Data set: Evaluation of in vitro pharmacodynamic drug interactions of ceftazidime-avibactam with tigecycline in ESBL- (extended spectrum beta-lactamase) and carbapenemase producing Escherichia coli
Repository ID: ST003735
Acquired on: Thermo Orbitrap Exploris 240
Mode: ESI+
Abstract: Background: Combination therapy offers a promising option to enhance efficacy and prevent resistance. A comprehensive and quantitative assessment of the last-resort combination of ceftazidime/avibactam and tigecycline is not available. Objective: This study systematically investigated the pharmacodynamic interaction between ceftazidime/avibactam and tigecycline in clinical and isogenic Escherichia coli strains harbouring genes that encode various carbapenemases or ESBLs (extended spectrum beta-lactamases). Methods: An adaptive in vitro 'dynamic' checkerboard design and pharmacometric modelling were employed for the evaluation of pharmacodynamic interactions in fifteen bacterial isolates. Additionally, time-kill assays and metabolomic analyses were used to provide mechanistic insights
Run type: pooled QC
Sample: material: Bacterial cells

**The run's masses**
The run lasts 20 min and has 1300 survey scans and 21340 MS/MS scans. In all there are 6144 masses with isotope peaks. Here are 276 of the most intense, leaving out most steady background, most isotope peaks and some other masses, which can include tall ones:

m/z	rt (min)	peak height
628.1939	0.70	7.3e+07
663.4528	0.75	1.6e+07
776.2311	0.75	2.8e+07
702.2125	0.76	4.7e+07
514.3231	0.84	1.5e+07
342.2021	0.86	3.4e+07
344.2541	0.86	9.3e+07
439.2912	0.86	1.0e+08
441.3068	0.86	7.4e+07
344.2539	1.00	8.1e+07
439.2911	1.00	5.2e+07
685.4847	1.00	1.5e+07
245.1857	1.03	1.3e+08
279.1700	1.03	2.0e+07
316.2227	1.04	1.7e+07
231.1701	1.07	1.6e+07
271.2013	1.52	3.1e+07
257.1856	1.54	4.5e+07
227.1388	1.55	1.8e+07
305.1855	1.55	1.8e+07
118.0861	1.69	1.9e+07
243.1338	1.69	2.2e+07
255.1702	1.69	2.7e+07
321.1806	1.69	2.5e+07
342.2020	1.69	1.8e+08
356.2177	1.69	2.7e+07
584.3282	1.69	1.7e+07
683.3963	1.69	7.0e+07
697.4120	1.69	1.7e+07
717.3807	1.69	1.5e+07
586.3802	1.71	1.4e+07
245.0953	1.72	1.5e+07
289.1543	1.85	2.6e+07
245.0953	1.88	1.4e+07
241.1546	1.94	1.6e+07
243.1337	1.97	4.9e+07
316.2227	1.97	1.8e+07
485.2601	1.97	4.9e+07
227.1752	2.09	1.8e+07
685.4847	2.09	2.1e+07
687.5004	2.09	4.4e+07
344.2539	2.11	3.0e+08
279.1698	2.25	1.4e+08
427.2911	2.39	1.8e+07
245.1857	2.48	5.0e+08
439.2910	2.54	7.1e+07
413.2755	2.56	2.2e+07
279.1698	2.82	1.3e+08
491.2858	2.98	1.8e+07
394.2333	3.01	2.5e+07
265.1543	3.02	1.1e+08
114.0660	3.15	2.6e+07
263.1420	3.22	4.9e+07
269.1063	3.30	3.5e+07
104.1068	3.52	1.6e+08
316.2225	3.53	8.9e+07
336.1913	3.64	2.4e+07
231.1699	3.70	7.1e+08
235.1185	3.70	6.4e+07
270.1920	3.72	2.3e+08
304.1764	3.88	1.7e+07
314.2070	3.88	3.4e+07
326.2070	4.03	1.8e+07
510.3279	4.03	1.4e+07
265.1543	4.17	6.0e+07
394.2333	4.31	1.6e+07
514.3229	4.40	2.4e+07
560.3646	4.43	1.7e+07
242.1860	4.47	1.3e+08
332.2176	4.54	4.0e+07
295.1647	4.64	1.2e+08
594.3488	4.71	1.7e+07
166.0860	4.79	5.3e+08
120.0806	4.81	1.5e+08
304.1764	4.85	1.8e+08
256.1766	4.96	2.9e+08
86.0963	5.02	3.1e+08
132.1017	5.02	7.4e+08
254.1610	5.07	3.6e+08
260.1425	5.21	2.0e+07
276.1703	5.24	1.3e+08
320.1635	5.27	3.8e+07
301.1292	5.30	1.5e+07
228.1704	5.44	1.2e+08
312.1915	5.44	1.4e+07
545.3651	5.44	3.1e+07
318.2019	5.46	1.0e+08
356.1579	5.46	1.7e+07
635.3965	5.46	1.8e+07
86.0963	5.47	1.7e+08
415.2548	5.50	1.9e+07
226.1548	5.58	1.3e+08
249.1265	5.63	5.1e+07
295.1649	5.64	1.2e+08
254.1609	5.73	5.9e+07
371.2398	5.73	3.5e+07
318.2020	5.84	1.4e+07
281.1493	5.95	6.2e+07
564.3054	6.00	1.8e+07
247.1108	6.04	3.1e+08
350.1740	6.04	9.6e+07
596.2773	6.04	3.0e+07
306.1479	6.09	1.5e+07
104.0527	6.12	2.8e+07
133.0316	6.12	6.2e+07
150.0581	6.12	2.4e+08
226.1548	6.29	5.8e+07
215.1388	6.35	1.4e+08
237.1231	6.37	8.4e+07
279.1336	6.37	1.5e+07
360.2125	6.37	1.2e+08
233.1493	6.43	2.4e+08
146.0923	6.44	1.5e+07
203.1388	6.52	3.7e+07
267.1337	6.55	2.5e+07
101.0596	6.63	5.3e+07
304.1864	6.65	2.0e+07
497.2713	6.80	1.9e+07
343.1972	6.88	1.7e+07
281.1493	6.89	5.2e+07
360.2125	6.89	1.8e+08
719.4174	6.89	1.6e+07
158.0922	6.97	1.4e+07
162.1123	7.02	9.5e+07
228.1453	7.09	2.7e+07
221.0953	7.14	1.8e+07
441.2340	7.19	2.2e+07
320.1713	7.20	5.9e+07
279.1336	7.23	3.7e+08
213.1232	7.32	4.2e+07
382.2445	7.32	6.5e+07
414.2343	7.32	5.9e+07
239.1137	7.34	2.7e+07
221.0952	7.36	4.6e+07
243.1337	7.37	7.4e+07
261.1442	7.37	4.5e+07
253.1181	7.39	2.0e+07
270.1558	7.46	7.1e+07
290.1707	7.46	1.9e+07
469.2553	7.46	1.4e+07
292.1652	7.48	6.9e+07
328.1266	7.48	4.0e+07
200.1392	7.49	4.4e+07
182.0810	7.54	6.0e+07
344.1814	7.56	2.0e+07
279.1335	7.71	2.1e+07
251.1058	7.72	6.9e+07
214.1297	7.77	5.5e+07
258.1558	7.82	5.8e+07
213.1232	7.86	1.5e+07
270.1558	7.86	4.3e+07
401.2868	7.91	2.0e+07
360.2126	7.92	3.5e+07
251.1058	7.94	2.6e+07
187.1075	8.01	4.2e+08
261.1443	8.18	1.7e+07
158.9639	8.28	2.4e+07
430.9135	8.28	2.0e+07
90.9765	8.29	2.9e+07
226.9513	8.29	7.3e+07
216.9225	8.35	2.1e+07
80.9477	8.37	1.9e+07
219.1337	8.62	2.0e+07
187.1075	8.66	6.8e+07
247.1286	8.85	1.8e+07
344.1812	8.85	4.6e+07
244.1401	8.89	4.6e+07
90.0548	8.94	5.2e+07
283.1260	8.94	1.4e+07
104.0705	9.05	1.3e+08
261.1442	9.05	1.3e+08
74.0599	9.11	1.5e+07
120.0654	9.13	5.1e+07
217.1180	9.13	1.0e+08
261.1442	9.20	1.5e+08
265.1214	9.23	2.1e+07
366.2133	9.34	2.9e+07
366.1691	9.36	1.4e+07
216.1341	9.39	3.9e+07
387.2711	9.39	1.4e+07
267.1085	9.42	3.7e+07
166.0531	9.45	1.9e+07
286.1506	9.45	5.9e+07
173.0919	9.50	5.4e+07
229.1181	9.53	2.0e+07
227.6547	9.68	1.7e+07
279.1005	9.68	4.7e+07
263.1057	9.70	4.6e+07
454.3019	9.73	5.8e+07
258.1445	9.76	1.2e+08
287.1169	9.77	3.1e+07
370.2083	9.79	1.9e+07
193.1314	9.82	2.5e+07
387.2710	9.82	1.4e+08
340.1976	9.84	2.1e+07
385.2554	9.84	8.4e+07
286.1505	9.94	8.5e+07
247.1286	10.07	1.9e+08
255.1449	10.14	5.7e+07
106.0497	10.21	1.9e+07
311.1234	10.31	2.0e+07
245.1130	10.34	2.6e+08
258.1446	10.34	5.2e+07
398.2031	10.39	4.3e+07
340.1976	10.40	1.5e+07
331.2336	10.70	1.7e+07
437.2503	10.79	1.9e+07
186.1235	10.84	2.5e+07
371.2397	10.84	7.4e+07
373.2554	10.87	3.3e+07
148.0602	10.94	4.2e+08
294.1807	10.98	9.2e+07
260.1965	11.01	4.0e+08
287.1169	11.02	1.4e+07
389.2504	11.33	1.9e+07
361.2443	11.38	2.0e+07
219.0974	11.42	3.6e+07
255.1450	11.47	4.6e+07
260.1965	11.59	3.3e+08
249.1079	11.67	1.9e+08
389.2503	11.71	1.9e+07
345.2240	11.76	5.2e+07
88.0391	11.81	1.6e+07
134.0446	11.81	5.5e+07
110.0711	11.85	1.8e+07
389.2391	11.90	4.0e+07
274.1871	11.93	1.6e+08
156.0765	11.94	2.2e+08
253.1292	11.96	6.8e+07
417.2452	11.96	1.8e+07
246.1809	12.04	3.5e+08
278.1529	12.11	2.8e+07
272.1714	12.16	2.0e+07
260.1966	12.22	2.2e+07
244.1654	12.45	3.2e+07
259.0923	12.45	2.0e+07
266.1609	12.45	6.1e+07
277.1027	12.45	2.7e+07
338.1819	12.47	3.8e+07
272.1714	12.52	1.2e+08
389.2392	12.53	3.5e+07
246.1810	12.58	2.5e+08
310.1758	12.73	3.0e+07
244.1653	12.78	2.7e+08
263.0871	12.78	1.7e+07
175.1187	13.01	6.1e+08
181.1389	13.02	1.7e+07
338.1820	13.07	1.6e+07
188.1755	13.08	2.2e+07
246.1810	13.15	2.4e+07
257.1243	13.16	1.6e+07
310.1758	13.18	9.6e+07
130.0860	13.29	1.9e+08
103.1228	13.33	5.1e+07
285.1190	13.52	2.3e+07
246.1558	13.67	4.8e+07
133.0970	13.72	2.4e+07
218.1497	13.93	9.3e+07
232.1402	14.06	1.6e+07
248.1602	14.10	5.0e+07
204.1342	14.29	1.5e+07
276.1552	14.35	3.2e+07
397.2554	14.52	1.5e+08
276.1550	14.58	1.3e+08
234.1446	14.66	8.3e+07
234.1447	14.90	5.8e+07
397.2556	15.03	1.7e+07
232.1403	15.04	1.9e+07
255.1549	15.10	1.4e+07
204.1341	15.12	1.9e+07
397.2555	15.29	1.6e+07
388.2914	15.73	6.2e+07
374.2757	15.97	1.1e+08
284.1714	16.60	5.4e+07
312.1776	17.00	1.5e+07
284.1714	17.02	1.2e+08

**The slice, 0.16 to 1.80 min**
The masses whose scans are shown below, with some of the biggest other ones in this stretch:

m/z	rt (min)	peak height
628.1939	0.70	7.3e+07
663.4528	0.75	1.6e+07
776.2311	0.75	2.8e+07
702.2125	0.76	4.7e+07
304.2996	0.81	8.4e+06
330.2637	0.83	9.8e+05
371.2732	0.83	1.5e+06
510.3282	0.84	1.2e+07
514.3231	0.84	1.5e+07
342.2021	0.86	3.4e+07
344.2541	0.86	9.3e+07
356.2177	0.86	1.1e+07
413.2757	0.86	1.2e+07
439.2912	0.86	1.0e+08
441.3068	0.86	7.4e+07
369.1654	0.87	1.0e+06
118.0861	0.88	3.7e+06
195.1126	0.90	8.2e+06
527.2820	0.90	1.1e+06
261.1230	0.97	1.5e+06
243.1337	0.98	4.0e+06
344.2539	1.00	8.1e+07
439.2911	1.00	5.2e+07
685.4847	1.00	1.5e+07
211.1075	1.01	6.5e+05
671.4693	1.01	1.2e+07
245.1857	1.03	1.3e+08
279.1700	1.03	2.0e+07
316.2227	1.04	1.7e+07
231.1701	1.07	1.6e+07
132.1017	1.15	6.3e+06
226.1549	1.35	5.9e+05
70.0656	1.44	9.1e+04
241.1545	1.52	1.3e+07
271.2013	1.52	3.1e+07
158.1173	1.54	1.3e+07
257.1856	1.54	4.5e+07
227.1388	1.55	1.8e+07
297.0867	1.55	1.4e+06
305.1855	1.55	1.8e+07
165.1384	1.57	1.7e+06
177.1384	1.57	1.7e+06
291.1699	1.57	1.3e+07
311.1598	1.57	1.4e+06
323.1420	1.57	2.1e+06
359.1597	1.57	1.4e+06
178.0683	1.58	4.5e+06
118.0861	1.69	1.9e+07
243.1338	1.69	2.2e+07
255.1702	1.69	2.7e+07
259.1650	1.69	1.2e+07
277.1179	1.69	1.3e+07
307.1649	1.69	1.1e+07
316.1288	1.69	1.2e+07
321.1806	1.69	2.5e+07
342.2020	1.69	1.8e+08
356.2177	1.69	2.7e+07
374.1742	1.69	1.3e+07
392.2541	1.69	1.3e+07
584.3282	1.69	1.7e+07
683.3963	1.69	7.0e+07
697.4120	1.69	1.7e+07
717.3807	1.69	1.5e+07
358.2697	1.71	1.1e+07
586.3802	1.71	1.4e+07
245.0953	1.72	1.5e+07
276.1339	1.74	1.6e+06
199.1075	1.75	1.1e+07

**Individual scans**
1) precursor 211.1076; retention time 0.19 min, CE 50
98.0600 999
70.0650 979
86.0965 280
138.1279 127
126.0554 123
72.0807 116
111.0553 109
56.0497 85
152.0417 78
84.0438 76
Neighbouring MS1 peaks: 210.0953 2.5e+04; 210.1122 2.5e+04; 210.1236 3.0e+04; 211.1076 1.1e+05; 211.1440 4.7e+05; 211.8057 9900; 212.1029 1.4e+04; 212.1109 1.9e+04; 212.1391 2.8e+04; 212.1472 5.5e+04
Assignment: The ion is C10H15N2O3+. Confidence 0.99.
Ranked candidates for C10H14N2O3 [M+H]+:
10% Cyclic-Pro-hyp, O=C1C2CC(O)CN2C(=O)C2CCCN12
90% something else

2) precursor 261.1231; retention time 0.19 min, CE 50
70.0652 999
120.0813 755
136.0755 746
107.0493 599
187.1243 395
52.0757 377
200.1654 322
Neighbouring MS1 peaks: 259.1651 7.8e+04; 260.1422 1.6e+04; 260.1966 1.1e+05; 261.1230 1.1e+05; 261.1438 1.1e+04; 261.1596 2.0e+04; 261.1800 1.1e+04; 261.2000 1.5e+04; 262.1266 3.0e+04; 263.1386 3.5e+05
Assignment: cyclo(tyrosyl-prolyl), O=C1NC(Cc2ccc(O)cc2)C(=O)N2CCCC12 or a close isomer (C14H16N2O3, [M+H]+). Confidence 0.92. Class: Carboxylic acids and derivatives.
Ranked candidates for C14H16N2O3 [M+H]+:
47% cyclo(tyrosyl-prolyl), O=C1NC(Cc2ccc(O)cc2)C(=O)N2CCCC12
53% something else

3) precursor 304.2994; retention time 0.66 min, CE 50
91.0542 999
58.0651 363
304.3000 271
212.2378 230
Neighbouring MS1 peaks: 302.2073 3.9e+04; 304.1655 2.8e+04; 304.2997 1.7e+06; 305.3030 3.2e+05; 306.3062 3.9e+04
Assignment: Benzododecinium, CCCCCCCCCCCC[N+](C)(C)Cc1ccccc1 or a close isomer (C21H38N, [M]+). Confidence 0.97. Class: Benzene and substituted derivatives.

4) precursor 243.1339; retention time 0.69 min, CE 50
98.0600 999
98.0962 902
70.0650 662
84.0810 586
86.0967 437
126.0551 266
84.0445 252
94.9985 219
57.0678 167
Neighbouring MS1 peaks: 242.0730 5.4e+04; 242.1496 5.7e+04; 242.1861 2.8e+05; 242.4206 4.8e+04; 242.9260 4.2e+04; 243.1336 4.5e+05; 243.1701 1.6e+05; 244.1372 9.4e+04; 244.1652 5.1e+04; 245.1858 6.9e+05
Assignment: The ion is C11H19N2O4+. Confidence 0.99.

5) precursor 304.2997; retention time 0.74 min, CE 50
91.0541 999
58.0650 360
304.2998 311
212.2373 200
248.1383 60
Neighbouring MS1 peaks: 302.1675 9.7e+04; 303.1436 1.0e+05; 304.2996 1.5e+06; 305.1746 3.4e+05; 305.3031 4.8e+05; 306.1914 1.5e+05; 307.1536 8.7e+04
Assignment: The ion is C21H38N+. Confidence 1.00. Class: Benzene and substituted derivatives.

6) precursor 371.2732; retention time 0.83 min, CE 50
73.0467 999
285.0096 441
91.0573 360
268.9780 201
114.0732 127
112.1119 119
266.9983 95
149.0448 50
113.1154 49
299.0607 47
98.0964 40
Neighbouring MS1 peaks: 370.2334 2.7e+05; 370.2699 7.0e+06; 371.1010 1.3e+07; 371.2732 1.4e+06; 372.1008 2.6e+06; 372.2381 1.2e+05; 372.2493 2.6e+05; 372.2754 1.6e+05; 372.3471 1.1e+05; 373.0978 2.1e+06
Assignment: The ion is C19H36N3O4+. The selected precursor is its M+1 isotope peak. The spectrum may be mixed.

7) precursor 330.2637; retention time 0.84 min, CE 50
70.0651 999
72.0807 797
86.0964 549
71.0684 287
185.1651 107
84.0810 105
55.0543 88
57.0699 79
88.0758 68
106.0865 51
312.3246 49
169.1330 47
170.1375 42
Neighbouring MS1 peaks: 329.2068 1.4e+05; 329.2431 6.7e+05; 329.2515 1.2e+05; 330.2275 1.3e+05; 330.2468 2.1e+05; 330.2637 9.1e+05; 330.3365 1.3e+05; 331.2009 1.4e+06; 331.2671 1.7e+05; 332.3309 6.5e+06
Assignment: Likely formula C18H35NO4 ([M+H]+, ion C18H36NO4+). Confidence 0.73.

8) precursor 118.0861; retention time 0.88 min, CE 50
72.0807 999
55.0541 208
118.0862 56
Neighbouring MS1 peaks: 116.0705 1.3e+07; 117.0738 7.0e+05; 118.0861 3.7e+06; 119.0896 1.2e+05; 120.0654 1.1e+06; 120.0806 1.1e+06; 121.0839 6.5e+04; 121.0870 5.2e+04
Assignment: Mass differences fit CH2O2 to 72.0807. The ion is C5H12NO2+. Confidence 1.00. Class: Carboxylic acids and derivatives. May be an in-source fragment.

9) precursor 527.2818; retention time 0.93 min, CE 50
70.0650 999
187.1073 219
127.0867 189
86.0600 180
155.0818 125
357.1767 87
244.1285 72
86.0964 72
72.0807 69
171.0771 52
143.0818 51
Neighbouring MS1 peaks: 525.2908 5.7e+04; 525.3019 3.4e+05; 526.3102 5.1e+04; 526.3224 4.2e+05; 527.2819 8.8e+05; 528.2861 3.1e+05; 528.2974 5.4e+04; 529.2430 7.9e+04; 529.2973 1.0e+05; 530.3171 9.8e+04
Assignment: Likely formula C23H38N6O8 ([M+H]+, ion C23H39N6O8+). Confidence 0.83.

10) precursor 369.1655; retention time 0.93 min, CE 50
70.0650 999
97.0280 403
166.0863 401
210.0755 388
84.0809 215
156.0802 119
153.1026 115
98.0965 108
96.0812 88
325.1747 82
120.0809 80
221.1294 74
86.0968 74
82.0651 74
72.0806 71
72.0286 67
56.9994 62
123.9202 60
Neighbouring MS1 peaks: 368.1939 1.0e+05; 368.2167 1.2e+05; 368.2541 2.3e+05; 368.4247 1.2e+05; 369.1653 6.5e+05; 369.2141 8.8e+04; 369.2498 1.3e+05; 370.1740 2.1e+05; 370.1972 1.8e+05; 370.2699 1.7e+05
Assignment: Mass differences fit C8H13NO5 to 166.0863. Likely formula C17H24N2O7 ([M+H]+, ion C17H25N2O7+). Confidence 0.89. Class: Carboxylic acids and derivatives.

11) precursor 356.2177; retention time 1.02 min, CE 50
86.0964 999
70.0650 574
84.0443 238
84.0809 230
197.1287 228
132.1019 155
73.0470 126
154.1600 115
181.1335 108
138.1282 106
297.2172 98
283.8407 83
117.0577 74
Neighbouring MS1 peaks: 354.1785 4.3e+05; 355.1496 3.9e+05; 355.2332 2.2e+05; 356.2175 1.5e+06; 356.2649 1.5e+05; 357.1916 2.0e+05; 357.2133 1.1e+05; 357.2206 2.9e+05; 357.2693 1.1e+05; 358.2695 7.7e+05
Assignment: Likely formula C17H29N3O5 ([M+H]+, ion C17H30N3O5+). Confidence 0.82.

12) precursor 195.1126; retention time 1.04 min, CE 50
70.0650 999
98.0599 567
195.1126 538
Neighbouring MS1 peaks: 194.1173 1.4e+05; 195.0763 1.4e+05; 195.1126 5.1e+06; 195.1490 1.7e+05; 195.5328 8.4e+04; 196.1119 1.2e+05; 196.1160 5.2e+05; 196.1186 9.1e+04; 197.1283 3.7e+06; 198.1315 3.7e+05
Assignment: The ion is C10H15N2O2+. Confidence 1.00.

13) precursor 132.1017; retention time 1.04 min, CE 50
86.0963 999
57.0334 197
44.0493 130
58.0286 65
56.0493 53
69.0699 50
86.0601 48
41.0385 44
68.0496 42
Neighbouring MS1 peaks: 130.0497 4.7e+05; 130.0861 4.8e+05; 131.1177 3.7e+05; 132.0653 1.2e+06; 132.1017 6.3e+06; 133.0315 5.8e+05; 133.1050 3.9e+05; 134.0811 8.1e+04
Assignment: [M+H]+ of C6H13NO2. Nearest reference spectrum Leucine, CC(C)CC(N)C(=O)O; the fit is partial, so an isomer is as likely. Ambiguous: Norleucine (CCCCC(N)C(=O)O) fits too. Class: Organic acids and derivatives / Carboxylic acids and derivatives.

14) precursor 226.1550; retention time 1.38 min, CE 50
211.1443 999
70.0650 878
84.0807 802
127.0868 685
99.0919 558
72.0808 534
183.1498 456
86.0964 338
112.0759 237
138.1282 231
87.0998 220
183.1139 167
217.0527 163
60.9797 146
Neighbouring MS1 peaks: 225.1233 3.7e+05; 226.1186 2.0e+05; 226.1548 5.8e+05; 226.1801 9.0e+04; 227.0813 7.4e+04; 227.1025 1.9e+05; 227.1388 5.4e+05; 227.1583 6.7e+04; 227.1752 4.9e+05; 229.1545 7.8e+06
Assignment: Mass differences fit HNCO to 183.1498. The ion is C11H20N3O2+. Confidence 0.94.

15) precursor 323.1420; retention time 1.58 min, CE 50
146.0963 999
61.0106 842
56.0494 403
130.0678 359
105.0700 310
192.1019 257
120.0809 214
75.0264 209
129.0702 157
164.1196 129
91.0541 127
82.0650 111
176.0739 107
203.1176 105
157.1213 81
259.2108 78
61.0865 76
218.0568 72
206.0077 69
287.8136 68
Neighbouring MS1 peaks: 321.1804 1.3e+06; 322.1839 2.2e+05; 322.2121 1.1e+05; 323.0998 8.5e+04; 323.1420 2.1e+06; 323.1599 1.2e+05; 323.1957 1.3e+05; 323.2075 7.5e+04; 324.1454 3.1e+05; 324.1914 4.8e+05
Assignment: Likely formula C16H22N2O3S ([M+H]+, ion C16H23N2O3S+). Confidence 0.76. Class: Carboxylic acids and derivatives.

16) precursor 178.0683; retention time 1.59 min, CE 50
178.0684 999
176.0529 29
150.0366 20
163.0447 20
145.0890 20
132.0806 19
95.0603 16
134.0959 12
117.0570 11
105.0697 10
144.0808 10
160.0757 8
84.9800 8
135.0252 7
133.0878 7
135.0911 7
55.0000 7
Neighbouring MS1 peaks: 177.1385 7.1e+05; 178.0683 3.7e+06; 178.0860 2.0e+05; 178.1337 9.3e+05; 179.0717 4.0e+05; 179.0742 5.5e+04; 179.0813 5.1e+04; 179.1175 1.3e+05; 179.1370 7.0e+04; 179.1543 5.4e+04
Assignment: Mass differences fit C2H4 to 150.0366, H2S to 144.0808. The ion is C10H12NS+. Confidence 0.98.

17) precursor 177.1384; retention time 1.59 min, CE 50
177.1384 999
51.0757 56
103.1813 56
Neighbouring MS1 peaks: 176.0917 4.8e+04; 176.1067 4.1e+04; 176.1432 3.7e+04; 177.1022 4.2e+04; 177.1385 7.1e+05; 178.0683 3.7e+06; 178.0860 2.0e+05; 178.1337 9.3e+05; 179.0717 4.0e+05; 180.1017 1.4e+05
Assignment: The ion is C11H17N2+. A better scan would help confirm this.

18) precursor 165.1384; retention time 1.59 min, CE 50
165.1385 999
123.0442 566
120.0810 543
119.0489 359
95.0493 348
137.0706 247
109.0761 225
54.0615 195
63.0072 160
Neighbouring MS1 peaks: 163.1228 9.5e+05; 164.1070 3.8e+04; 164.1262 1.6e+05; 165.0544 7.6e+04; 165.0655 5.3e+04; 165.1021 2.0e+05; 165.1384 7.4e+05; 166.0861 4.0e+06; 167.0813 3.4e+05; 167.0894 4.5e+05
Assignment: Mass differences fit C2H7N to 120.0810, C4H8 to 109.0761. Tentative composition C10H17N2+.

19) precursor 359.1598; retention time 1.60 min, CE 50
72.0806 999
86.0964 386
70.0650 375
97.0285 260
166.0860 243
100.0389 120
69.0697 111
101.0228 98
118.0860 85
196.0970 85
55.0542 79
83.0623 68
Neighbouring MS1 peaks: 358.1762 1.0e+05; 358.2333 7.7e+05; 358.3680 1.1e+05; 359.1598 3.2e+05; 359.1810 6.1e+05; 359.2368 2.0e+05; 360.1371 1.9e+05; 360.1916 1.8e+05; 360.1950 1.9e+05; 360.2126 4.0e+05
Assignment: Likely formula C19H22N2O5 ([M+H]+, ion C19H23N2O5+). Confidence 0.89. Class: Carboxylic acids and derivatives. A better scan would help confirm this. The spectrum may be mixed.

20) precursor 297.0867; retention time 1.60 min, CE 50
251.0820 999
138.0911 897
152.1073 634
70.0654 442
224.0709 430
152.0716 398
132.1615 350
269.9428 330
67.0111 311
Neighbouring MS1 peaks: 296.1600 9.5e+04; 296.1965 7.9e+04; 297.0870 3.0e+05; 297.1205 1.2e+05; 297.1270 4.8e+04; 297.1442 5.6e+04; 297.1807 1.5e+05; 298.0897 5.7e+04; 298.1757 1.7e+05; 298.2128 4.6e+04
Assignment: Mass differences fit CH2O2 to 251.0820. The ion is C16H13N2O4+. A better scan would help confirm this. The spectrum may be mixed.

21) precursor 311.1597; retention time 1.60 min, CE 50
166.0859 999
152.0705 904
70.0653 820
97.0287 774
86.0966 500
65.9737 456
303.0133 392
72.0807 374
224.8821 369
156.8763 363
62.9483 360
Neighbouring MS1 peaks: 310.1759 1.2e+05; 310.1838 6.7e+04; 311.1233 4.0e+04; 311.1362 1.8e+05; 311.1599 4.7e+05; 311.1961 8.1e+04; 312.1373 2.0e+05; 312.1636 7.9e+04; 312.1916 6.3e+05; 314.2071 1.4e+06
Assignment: Tentative composition C15H23N2O5+. Confidence 0.60.
Ranked candidates for C15H22N2O5 [M+H]+:
34% CC(C)CC(N)C(=O)NC(Cc1ccc(O)c(O)c1)C(=O)O
66% something else

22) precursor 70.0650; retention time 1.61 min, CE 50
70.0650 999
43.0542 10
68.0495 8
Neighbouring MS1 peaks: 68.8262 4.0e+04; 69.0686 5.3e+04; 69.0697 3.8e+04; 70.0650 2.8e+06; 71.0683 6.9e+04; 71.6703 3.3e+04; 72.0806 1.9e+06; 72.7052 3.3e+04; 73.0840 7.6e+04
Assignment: Mass differences fit HCN to 43.0542. The ion is C4H8N+. Confidence 0.99.

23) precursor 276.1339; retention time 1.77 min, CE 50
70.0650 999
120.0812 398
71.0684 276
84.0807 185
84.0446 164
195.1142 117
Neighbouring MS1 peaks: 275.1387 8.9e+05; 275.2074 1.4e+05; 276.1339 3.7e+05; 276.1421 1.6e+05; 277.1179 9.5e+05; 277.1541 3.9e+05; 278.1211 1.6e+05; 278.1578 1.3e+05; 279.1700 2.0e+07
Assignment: Tentative composition C14H18N3O3+. Confidence 0.86. Class: Carboxylic acids and derivatives.

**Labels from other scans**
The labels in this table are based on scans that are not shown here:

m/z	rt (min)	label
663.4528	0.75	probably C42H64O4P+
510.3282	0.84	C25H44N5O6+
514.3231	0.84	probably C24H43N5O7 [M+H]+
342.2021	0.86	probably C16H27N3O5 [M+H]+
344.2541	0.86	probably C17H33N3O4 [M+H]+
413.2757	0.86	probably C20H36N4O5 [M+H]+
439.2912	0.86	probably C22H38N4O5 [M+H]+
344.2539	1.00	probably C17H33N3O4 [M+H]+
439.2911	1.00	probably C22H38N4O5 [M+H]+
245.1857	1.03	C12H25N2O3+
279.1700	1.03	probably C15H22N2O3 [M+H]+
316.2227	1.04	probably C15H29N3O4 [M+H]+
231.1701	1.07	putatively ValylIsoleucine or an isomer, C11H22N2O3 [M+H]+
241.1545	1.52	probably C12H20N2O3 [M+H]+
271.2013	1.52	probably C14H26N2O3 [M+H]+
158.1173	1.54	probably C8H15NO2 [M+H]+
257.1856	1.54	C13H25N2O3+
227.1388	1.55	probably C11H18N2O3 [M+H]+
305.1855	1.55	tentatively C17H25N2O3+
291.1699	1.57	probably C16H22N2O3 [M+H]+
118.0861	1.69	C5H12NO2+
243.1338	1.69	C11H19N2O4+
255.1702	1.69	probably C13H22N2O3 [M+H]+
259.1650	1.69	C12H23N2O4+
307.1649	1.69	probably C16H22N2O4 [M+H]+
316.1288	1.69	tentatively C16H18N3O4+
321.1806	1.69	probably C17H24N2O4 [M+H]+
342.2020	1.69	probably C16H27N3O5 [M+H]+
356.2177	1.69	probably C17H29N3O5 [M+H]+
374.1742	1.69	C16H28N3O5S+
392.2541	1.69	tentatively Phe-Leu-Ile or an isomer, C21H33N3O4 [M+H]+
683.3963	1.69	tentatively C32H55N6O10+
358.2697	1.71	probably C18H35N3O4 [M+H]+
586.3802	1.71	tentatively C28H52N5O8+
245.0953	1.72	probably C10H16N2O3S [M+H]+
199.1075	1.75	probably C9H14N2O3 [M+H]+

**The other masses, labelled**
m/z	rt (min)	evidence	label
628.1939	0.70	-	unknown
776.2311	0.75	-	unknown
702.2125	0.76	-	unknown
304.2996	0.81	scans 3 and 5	Benzododecinium or an isomer, C21H38N [M]+, usually a lab contaminant
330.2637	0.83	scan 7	probably C18H35NO4 [M+H]+
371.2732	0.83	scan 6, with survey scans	probably an isotope peak of 370.2698
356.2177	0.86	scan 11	probably C17H29N3O5 [M+H]+
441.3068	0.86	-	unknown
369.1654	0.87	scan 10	probably C17H24N2O7 [M+H]+
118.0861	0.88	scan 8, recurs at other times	C5H12NO2+ (perhaps background, or a peak's tail)
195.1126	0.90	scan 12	C10H15N2O2+
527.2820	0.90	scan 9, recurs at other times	probably C23H38N6O8 [M+H]+ (perhaps background, or a peak's tail)
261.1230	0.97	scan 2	cyclo(tyrosyl-prolyl) or an isomer, C14H16N2O3 [M+H]+
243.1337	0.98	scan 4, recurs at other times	C11H19N2O4+ (perhaps background, or a peak's tail)
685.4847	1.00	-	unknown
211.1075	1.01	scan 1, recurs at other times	C10H15N2O3+ (perhaps background, or a peak's tail)
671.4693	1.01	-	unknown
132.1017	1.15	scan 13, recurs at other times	tentatively Leucine or an isomer, C6H13NO2 [M+H]+ (perhaps background, or a peak's tail)
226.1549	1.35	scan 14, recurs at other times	C11H20N3O2+ (perhaps background, or a peak's tail)
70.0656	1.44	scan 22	C4H8N+
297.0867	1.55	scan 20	probably C16H13N2O4+ (the spectrum may be mixed)
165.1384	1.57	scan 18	tentatively C10H17N2+
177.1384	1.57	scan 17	probably C11H17N2+
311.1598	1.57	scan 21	tentatively C15H23N2O5+
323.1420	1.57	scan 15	probably C16H22N2O3S [M+H]+
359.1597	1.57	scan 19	probably C19H22N2O5 [M+H]+ (the spectrum may be mixed)
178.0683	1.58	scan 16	C10H12NS+
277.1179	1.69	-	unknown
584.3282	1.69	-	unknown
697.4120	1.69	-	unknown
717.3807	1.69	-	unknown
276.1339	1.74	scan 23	tentatively C14H18N3O3+